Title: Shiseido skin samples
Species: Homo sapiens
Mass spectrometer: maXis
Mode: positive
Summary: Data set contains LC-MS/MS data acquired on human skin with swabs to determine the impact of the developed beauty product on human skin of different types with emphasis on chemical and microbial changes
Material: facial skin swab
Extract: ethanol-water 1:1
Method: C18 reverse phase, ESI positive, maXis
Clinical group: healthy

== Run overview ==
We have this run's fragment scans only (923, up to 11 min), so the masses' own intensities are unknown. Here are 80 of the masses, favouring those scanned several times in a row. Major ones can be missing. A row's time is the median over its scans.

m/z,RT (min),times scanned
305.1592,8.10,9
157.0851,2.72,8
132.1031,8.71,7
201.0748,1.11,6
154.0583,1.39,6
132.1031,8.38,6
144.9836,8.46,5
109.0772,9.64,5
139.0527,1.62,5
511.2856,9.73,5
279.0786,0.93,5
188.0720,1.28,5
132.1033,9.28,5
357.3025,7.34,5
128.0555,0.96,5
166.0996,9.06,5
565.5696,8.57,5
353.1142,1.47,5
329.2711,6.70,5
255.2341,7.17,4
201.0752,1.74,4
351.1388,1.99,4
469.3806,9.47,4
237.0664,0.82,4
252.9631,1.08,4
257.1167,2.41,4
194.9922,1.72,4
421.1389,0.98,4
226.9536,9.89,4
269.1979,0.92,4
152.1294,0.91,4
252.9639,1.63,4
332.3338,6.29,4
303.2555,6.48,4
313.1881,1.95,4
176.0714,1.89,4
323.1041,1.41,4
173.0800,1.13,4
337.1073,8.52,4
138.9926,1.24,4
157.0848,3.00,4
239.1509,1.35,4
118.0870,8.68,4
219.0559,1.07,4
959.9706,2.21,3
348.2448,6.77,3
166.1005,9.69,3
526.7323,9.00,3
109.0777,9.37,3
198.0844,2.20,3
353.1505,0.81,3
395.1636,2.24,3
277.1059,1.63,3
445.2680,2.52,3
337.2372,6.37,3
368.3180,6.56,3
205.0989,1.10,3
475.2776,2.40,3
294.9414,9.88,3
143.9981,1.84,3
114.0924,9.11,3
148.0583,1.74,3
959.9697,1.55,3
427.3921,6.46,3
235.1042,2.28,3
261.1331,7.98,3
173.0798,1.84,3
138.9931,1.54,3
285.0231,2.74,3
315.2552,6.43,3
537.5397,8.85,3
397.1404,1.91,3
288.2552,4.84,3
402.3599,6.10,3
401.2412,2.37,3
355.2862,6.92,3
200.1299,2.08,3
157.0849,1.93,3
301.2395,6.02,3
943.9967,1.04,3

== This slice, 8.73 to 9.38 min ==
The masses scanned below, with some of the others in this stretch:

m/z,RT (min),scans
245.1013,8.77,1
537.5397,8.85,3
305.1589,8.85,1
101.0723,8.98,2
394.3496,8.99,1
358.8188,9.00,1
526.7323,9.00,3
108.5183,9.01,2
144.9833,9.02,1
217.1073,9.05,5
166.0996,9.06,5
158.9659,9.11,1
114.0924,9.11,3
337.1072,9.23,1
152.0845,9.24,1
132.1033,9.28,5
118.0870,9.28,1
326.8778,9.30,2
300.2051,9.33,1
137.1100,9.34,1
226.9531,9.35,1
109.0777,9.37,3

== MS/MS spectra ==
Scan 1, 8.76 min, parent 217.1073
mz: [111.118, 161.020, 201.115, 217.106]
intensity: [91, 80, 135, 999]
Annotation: Likely inorganic or metal-containing ion. A better scan would help confirm this.

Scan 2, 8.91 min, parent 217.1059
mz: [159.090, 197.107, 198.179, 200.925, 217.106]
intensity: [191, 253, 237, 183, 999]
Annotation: Likely inorganic or metal-containing ion. A better scan would help confirm this.

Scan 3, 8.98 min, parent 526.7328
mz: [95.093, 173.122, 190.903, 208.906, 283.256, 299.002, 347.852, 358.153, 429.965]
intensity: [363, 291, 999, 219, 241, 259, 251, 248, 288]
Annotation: Likely inorganic or metal-containing ion. A better scan would help confirm this.

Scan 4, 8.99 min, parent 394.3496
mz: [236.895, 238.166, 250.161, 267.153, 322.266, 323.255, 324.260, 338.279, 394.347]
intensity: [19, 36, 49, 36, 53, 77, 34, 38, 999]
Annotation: Best ion formula, uncertain: C28H44N+. A better scan would help confirm this.

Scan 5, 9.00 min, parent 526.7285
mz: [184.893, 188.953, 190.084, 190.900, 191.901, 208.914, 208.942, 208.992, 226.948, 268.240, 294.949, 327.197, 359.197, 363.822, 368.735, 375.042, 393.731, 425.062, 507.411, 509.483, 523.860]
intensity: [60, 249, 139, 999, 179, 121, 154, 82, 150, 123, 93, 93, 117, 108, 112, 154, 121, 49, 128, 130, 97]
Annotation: Likely inorganic or metal-containing ion. A better scan would help confirm this.

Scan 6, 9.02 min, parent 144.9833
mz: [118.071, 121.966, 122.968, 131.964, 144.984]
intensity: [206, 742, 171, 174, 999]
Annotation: Best ion formula, uncertain: C5H2N2NaS+. A better scan would help confirm this. Much of the strong signal is not assigned to this ion.

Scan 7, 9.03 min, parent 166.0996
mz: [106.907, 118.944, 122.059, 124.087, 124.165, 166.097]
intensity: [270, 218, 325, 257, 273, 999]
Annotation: Best ion formula, uncertain: C8H12N3O+. A better scan would help confirm this.

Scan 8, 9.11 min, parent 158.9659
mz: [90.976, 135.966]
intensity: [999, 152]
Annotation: Likely salt cluster ion. A better scan would help confirm this.

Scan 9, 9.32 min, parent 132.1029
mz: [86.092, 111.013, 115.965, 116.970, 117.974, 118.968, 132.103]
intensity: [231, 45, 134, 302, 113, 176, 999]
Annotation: Ion formula C6H14NO2+; adduct and structure open. A better scan would help confirm this.

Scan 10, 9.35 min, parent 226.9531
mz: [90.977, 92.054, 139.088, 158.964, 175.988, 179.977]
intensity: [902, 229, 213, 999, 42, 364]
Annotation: Likely salt cluster ion.

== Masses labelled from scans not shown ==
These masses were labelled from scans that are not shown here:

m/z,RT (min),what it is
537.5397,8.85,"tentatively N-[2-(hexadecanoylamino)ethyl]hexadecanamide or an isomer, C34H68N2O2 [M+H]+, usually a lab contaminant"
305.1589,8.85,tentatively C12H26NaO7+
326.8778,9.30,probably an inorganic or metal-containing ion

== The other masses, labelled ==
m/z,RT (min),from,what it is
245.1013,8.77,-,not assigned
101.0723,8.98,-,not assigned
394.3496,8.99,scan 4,tentatively C28H44N+
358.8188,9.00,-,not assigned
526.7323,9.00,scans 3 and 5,probably an inorganic or metal-containing ion
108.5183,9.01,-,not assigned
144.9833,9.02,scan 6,tentatively C5H2N2NaS+ (the spectrum may be mixed)
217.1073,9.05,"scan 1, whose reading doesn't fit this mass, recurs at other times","not assigned (perhaps background, or a peak's tail)"
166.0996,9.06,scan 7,tentatively C8H12N3O+
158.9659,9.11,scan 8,probably a salt cluster ion
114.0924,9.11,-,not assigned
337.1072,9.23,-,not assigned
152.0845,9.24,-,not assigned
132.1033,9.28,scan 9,probably C6H14NO2+
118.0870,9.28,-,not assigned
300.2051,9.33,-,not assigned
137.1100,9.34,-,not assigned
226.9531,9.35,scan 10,probably a salt cluster ion
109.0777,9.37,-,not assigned